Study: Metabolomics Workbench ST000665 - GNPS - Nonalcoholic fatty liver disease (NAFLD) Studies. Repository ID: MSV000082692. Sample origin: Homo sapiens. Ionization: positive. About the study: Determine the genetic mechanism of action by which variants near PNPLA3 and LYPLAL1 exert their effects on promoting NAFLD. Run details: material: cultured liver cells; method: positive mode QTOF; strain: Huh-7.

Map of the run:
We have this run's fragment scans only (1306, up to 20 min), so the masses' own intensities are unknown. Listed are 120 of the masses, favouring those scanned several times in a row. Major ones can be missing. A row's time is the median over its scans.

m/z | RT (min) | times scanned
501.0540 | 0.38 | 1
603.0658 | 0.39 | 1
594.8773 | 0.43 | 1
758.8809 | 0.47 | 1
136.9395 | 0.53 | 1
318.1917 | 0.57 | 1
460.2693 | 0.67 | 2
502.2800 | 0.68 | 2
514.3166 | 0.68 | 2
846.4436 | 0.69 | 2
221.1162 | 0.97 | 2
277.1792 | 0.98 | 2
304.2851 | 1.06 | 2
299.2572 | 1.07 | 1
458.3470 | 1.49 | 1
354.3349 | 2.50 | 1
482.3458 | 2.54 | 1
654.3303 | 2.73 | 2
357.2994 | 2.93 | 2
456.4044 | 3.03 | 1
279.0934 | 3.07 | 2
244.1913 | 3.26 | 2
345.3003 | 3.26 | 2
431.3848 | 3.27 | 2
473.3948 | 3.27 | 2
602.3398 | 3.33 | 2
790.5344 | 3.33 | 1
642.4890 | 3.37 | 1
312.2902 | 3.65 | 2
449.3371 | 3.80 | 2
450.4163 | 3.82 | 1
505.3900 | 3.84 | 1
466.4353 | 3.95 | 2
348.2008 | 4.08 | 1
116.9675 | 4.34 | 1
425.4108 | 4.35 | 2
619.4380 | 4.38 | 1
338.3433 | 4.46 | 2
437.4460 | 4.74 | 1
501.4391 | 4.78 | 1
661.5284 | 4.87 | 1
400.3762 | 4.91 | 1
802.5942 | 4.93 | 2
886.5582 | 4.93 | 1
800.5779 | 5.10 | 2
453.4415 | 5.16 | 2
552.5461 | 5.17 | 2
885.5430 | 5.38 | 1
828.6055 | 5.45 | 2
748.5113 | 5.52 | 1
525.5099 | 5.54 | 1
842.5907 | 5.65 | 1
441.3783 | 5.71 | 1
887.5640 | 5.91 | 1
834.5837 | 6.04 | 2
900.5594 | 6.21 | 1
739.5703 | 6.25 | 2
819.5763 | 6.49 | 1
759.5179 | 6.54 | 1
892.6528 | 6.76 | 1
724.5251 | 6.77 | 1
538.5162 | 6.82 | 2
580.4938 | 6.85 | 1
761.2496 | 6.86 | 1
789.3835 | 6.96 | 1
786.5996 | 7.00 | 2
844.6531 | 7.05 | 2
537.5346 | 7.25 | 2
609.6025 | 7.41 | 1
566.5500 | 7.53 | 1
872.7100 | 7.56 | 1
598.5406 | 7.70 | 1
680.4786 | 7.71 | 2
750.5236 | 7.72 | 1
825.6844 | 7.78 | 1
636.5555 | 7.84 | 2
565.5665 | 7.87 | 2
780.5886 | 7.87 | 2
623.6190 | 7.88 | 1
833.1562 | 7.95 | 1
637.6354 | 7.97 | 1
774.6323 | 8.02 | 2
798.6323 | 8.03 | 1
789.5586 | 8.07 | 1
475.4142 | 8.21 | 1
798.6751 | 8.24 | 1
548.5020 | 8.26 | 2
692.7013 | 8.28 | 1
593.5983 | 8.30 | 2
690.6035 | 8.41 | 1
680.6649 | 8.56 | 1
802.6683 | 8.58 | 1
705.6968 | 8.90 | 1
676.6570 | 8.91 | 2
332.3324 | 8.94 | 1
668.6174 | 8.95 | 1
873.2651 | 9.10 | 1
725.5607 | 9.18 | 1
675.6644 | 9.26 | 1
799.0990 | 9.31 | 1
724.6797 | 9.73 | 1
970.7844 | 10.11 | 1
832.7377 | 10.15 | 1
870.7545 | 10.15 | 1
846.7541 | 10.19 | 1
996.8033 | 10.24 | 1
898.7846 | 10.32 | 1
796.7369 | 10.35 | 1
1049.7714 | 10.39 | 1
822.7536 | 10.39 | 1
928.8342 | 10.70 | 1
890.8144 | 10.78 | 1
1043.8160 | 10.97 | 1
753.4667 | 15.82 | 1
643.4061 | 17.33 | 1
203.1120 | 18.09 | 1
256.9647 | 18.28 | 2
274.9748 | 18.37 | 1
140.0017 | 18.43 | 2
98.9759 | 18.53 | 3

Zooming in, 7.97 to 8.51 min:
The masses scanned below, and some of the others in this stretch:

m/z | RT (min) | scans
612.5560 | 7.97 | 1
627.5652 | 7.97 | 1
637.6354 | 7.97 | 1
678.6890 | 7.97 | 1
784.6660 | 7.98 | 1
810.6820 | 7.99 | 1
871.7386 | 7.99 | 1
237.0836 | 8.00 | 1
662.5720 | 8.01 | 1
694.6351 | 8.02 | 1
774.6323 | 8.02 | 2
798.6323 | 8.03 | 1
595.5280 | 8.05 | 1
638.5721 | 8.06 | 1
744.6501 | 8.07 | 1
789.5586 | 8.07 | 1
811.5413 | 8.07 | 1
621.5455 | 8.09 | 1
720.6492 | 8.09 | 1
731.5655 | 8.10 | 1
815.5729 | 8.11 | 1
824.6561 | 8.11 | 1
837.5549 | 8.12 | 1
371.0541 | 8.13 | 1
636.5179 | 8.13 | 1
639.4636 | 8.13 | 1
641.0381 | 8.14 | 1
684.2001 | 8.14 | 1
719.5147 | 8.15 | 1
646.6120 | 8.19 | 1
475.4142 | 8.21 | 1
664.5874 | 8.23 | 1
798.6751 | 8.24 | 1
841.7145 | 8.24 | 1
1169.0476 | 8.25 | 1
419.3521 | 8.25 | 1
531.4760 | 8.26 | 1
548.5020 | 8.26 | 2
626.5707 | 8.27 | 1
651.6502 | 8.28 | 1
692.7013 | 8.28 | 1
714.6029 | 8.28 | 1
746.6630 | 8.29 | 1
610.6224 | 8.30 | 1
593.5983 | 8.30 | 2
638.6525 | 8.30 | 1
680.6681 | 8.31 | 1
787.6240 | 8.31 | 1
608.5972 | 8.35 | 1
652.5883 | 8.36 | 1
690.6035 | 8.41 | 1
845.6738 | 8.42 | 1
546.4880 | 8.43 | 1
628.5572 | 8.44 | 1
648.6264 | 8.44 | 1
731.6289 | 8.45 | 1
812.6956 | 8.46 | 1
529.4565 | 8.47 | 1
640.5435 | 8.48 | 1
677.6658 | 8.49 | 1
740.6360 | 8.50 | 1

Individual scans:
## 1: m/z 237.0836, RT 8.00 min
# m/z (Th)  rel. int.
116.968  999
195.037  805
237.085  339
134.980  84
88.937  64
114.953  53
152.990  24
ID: Reads as inorganic or metal-containing ion. (p = 0.93)

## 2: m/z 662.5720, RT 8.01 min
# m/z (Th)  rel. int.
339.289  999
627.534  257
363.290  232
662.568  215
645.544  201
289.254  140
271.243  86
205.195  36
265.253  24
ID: The fragments point to diacylglycerol: DG 18:1_20:3, C41H72O5, [M+NH4]+.
Assigned peaks:
  m/z 271.243 C20H31+
  m/z 289.254 C20H33O+
  m/z 339.289 C21H39O3+
  m/z 363.290 C23H39O3+
  m/z 627.534 C41H71O4+
  m/z 645.544 C41H73O5+
  m/z 662.568 C41H76NO5+ precursor

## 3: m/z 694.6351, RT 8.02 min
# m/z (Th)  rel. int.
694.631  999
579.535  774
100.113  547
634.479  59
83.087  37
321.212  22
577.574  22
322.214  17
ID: Best ion formula, uncertain: C43H84NO5+. (p = 0.70).
Assigned peaks:
  m/z 100.113 C6H14N+
  m/z 579.535 C37H71O4+
  m/z 694.631 C43H84NO5+ precursor

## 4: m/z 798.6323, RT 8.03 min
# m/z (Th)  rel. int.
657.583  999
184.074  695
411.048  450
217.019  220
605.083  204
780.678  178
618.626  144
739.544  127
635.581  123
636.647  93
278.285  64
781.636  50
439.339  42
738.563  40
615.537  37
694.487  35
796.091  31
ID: ether phosphatidylcholine; PC O-38:3; C46H88NO7P; [M+H]+.
Assigned peaks:
  m/z 184.074 C5H15NO4P+
  m/z 278.285 C19H36N+
  m/z 635.581 C44H75O2+
  m/z 636.647 C45H82N+
  m/z 657.583 C43H77O4+

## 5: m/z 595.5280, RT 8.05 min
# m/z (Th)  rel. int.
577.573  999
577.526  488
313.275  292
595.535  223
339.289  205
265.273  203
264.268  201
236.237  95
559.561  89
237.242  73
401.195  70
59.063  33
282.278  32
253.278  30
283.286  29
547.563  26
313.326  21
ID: The ion is C37H71O5+. A better scan would help confirm this. Some main peaks are unassigned, so the spectrum may be mixed.

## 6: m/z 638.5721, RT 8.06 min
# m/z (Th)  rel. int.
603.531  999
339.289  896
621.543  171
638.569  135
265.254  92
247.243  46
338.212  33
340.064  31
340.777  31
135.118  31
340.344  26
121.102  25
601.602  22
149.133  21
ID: Lipid: DG 18:1_18:1 (C39H72O5, [M+NH4]+).
Assigned peaks:
  m/z 247.243 C18H31+
  m/z 265.254 C18H33O+
  m/z 339.289 C21H39O3+
  m/z 621.543 C39H73O5+
  m/z 638.569 C39H76NO5+ precursor

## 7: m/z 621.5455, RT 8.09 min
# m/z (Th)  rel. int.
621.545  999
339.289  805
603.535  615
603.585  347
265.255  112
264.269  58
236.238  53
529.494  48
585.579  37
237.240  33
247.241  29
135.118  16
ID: Comes out with scan 6, and the two masses fit one molecule, C39H72O5, as [M+NH4]+ there and [M+H]+ here. So this ion is probably C39H73O5+.
Assigned peaks:
  m/z 339.289 C21H39O3+
  m/z 603.535 C39H71O4+
  m/z 621.545 C39H73O5+ precursor

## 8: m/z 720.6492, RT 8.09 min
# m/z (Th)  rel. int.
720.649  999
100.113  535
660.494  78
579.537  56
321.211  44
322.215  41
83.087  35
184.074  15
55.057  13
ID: Best ion formula, uncertain: C45H86NO5+. (p = 0.78).
Assigned peaks:
  m/z 83.087 C6H11+
  m/z 100.113 C6H14N+
  m/z 579.537 C37H71O4+
  m/z 720.649 C45H86NO5+ precursor
Ranked candidates for C45H85NO5 [M+H]+:
  CCCCCCCCC=CCCCCCCCC(=O)OCC(COCCN(CC)CC)OC(=O)CCCCCCCC=CCCCCCCCC: 25%
  none of these: 75%

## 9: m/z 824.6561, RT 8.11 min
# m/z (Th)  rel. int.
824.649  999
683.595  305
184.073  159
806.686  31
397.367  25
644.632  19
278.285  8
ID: [M+H]+ of PC O-40:4, C48H90NO7P (rule-based lipid annotation). Only the total of carbons and double bonds is known.
Assigned peaks:
  m/z 184.073 C5H15NO4P+
  m/z 397.367 C25H49O3+
  m/z 644.632 C43H82NO2+
  m/z 824.649 C48H91NO7P+ precursor

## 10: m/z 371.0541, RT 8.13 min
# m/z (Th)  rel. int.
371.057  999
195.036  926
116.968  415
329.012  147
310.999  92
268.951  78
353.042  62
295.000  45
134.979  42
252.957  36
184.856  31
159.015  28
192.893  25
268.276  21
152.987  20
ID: Reads as metal adduct ion. (p = 0.78)

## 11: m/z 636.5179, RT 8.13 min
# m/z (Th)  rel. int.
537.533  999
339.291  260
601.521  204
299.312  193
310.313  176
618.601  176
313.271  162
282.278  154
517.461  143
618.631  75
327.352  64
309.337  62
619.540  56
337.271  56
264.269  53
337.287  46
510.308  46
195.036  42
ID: Best ion formula, uncertain: C38H70NO6+.

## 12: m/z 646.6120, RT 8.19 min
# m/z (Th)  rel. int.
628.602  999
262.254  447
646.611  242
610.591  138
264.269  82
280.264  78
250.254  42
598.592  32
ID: Likely formula C42H79NO3 ([M+H]+, ion C42H80NO3+). (p = 0.99). Likely class: Sphingolipids.
Assigned peaks:
  m/z 250.254 C17H32N+
  m/z 262.254 C18H32N+
  m/z 264.269 C18H34N+
  m/z 280.264 C18H34NO+
  m/z 610.591 C42H76NO+
  m/z 628.602 C42H78NO2+
  m/z 646.611 C42H80NO3+ precursor

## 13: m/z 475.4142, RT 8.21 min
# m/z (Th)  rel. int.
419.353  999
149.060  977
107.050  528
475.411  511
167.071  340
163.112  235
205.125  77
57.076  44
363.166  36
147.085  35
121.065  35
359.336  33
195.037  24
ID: Losses from the precursor: C4H8 to 419.353. Formula candidates: C31H55O3+, score 0.87. The first would be C31H54O3 as [M+H]+. Assuming C31H55O3+: assigned ions: 419.353 C27H47O3+, 167.071 C9H11O3+, 163.112 C11H15O+, 149.060 C9H9O2+, 107.050 C7H7O+. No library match.

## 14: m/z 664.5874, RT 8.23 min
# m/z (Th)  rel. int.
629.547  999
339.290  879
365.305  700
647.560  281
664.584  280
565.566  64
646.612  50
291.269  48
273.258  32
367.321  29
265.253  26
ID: Fragments are those of a diacylglycerol. Mass fits DG 18:1_20:2, C41H74O5, as [M+NH4]+.
Assigned peaks:
  m/z 291.269 C20H35O+
  m/z 339.290 C21H39O3+
  m/z 365.305 C23H41O3+
  m/z 629.547 C41H73O4+
  m/z 647.560 C41H75O5+
  m/z 664.584 C41H78NO5+ precursor

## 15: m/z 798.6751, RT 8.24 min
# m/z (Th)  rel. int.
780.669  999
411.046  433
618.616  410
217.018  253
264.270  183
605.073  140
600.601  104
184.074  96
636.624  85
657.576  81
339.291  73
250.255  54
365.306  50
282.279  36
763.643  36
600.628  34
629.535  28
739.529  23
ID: Likely formula C47H91NO8 ([M+H]+, ion C47H92NO8+). (p = 0.94). Likely class: Sphingolipids.
Assigned peaks:
  m/z 250.255 C17H32N+
  m/z 264.270 C18H34N+
  m/z 339.291 C21H39O3+
  m/z 365.306 C23H41O3+
  m/z 618.616 C41H80NO2+
  m/z 780.669 C47H90NO7+

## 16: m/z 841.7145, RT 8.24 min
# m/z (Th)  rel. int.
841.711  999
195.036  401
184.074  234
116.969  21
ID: sphingomyelin; SM 44:2;O2; C49H97N2O6P; [M+H]+.
Assigned peaks:
  m/z 184.074 C5H15NO4P+
  m/z 841.711 C49H98N2O6P+ precursor

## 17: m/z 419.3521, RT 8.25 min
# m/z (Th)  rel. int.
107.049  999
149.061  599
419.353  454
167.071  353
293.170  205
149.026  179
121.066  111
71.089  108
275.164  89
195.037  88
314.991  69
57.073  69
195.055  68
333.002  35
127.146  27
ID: The ion is C27H47O3+. May be an in-source fragment. (p = 0.90).
Assigned peaks:
  m/z 107.049 C7H7O+
  m/z 121.066 C8H9O+
  m/z 149.061 C9H9O2+
  m/z 167.071 C9H11O3+
  m/z 419.353 C27H47O3+ precursor

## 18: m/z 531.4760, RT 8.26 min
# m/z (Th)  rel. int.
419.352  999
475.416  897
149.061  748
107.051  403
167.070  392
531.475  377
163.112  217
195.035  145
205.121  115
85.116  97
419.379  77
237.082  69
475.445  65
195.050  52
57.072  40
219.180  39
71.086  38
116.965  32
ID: [M+H]+ of C35H62O3; probably Irganox 1076, CCCCCCCCCCCCCCCCCCOC(=O)CCc1cc(C(C)(C)C)c(O)c(C(C)(C)C)c1 or a near isomer. (p = 0.76). Likely class: Fatty Acyls.
Assigned peaks:
  m/z 149.061 C9H9O2+
  m/z 163.112 C11H15O+
  m/z 167.070 C9H11O3+
  m/z 419.352 C27H47O3+
  m/z 475.416 C31H55O3+
  m/z 531.475 C35H63O3+ precursor

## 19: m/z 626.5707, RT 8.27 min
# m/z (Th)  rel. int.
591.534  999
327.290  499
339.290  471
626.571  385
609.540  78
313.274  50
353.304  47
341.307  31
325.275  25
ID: Fragments are those of a diacylglycerol. Mass fits DG 17:0_18:1, C38H72O5, as [M+NH4]+.
Assigned peaks:
  m/z 313.274 C19H37O3+
  m/z 327.290 C20H39O3+
  m/z 339.290 C21H39O3+
  m/z 353.304 C22H41O3+
  m/z 591.534 C38H71O4+

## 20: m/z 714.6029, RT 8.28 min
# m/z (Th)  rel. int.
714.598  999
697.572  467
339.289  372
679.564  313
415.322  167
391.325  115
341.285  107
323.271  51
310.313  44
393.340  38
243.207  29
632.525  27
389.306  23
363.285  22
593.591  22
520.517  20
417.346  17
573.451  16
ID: Formula only (level 4): ion C45H80NO5+; adduct uncertain.
Assigned peaks:
  m/z 310.313 C20H40NO+
  m/z 339.289 C21H39O3+
  m/z 341.285 C24H37O+
  m/z 389.306 C25H41O3+
  m/z 391.325 C28H41N+•
  m/z 415.322 C27H43O3+
  m/z 632.525 C39H70NO5+
  m/z 679.564 C45H75O4+
  m/z 714.598 C45H80NO5+ precursor

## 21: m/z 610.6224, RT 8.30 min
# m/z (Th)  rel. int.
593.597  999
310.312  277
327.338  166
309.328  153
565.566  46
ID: Best ion formula, uncertain: C38H80N3O2+. Another ion of the same compound would help confirm this. (p = 0.87).
Assigned peaks:
  m/z 309.328 C20H41N2+
  m/z 310.312 C20H40NO+
  m/z 327.338 C20H43N2O+
  m/z 565.566 C36H73N2O2+
  m/z 593.597 C38H77N2O2+

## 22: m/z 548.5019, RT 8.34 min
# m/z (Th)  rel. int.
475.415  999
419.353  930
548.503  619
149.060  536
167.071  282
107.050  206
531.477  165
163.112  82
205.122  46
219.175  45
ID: Comes out with scan 18, and the two masses fit one molecule, C35H62O3, as [M+H]+ there and [M+NH4]+ here. So this ion is probably C35H66NO3+.
Assigned peaks:
  m/z 107.050 C7H7O+
  m/z 149.060 C9H9O2+
  m/z 163.112 C11H15O+
  m/z 167.071 C9H11O3+
  m/z 205.122 C13H17O2+
  m/z 219.175 C15H23O+
  m/z 419.353 C27H47O3+
  m/z 475.415 C31H55O3+
  m/z 531.477 C35H63O3+
  m/z 548.503 C35H66NO3+ precursor

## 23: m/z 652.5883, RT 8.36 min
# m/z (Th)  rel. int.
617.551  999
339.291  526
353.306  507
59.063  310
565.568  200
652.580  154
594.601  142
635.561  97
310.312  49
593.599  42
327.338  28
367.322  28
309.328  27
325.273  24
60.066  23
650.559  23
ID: Lipid: DG 18:1_19:1 (C40H74O5, [M+NH4]+).
Assigned peaks:
  m/z 310.312 C20H40NO+
  m/z 339.291 C21H39O3+
  m/z 353.306 C22H41O3+
  m/z 617.551 C40H73O4+
  m/z 635.561 C40H75O5+

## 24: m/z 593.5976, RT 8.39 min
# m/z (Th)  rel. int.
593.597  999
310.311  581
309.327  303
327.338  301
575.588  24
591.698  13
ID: [M+H]+ of C38H76N2O2; probably CCCCCCCCCCCCCCCCCC(=O)NCCNC(=O)CCCCCCCCCCCCCCCCC or a near isomer. (p = 0.75). Likely class: Fatty Acyls.
Assigned peaks:
  m/z 309.327 C20H41N2+
  m/z 310.311 C20H40NO+
  m/z 327.338 C20H43N2O+
  m/z 575.588 C38H75N2O+
  m/z 593.597 C38H77N2O2+ precursor

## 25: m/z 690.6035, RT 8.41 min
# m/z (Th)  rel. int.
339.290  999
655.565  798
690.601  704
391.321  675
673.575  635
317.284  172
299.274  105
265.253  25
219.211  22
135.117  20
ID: Level 3: DG 18:1_22:3 | C43H76O5 | [M+NH4]+.
Assigned peaks:
  m/z 299.274 C22H35+
  m/z 317.284 C22H37O+
  m/z 339.290 C21H39O3+
  m/z 391.321 C25H43O3+
  m/z 655.565 C43H75O4+
  m/z 673.575 C43H77O5+
  m/z 690.601 C43H80NO5+ precursor

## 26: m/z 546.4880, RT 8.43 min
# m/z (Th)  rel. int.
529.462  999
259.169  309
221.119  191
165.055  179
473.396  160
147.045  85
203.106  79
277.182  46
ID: The ion is C35H64NO3+. (p = 1.00).
Assigned peaks:
  m/z 147.045 C9H7O2+
  m/z 165.055 C9H9O3+
  m/z 203.106 C13H15O2+
  m/z 221.119 C13H17O3+
  m/z 259.169 C17H23O2+
  m/z 529.462 C35H61O3+

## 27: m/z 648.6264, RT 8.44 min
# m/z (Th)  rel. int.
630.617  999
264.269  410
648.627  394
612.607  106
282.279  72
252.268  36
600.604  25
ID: [M+H]+ of Cer 18:1;O2/24:1, C42H81NO3 (rule-based lipid annotation).
Assigned peaks:
  m/z 264.269 C18H34N+
  m/z 282.279 C18H36NO+
  m/z 612.607 C42H78NO+
  m/z 630.617 C42H80NO2+
  m/z 648.627 C42H82NO3+ precursor

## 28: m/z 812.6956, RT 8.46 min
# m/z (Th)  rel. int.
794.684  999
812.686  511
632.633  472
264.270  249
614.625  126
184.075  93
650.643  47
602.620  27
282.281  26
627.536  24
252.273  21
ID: Tentative: HexCer 18:1;O2/24:0 (C48H93NO8, [M+H]+). Belongs to hexosylceramide.
Assigned peaks:
  m/z 264.270 C18H34N+
  m/z 282.281 C18H36NO+
  m/z 614.625 C42H80NO+
  m/z 632.633 C42H82NO2+
  m/z 794.684 C48H92NO7+

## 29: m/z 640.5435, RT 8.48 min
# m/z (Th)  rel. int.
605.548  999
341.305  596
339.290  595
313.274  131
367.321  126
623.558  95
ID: Reads as inorganic or metal-containing ion. (p = 0.80)

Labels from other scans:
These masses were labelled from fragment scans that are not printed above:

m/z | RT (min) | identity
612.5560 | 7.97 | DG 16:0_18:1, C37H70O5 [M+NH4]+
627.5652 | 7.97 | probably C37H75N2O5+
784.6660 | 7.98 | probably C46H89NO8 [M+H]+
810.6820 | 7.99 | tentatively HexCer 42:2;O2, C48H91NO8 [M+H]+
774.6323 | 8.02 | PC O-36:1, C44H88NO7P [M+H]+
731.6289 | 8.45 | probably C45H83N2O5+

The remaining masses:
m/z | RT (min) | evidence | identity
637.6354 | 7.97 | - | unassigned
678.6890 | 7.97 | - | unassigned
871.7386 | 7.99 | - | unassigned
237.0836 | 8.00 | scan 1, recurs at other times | probably an inorganic or metal-containing ion (perhaps background, or a peak's tail)
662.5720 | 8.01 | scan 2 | DG 18:1_20:3, C41H72O5 [M+NH4]+
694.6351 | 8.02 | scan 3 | tentatively C43H84NO5+
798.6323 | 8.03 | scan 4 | PC O-38:3, C46H88NO7P [M+H]+
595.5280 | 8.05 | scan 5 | probably C37H71O5+ (the spectrum may be mixed)
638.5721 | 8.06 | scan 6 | DG 18:1_18:1, C39H72O5 [M+NH4]+
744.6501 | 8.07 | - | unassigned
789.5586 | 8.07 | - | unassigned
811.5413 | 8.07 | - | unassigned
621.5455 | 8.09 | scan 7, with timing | probably [M+H]+ of the molecule that gives 638.5721 (DG 18:1_18:1)
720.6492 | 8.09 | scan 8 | tentatively C45H86NO5+
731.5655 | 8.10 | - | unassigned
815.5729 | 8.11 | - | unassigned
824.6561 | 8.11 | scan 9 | PC O-40:4, C48H90NO7P [M+H]+
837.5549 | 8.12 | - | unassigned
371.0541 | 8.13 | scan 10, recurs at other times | probably a metal adduct ion (perhaps background, or a peak's tail)
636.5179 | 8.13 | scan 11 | tentatively C38H70NO6+
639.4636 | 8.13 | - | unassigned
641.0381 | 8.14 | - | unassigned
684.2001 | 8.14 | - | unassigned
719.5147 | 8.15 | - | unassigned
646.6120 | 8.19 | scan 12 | probably C42H79NO3 [M+H]+
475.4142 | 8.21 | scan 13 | unassigned
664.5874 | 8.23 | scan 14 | DG 18:1_20:2, C41H74O5 [M+NH4]+
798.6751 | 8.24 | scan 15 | probably C47H91NO8 [M+H]+
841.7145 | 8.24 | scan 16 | SM 44:2;O2, C49H97N2O6P [M+H]+
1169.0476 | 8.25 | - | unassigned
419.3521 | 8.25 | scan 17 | probably C27H47O3+
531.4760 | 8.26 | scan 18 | likely Irganox 1076 or an isomer, C35H62O3 [M+H]+, usually a lab contaminant
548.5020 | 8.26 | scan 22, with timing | probably [M+NH4]+ of the molecule that gives 531.4760 (likely Irganox 1076 or an isomer), usually a lab contaminant
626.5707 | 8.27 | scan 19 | DG 17:0_18:1, C38H72O5 [M+NH4]+
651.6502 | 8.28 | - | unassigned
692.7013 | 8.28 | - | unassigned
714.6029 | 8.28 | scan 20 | C45H80NO5+
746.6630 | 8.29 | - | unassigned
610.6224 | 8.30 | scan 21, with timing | probably [M+NH4]+ of the molecule that gives 593.5983 (C38H76N2O2), usually a lab contaminant
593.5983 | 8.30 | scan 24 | likely CCCCCCCCCCCCCCCCCC(=O)NCCNC(=O)CCCCCCCCCCCCCCCCC or an isomer, C38H76N2O2 [M+H]+, usually a lab contaminant
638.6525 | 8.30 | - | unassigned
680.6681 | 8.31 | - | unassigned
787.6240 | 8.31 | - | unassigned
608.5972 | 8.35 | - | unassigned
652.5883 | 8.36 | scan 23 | DG 18:1_19:1, C40H74O5 [M+NH4]+
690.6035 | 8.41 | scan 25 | DG 18:1_22:3, C43H76O5 [M+NH4]+
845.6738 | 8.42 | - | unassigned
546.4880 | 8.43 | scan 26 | C35H64NO3+
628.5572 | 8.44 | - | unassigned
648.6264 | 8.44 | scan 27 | Cer 18:1;O2/24:1, C42H81NO3 [M+H]+
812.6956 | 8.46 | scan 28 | tentatively HexCer 18:1;O2/24:0 or an isomer, C48H93NO8 [M+H]+
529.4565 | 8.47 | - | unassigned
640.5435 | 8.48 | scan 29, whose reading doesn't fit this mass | unassigned
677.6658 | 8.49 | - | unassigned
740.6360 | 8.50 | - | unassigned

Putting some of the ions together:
- At 8.06 min, 2 masses probably come from one molecule, DG 18:1_18:1 (C39H72O5): 638.5721 [M+NH4]+ and 621.5455 [M+H]+.
- At 8.26 min, 2 masses probably come from one molecule, likely Irganox 1076 or an isomer (C35H62O3), usually a lab contaminant: 531.4760 [M+H]+ and 548.5020 [M+NH4]+.
- At 8.30 min, 2 masses probably come from one molecule, likely CCCCCCCCCCCCCCCCCC(=O)NCCNC(=O)CCCCCCCCCCCCCCCCC or an isomer (C38H76N2O2), usually a lab contaminant: 593.5983 [M+H]+ and 610.6224 [M+NH4]+.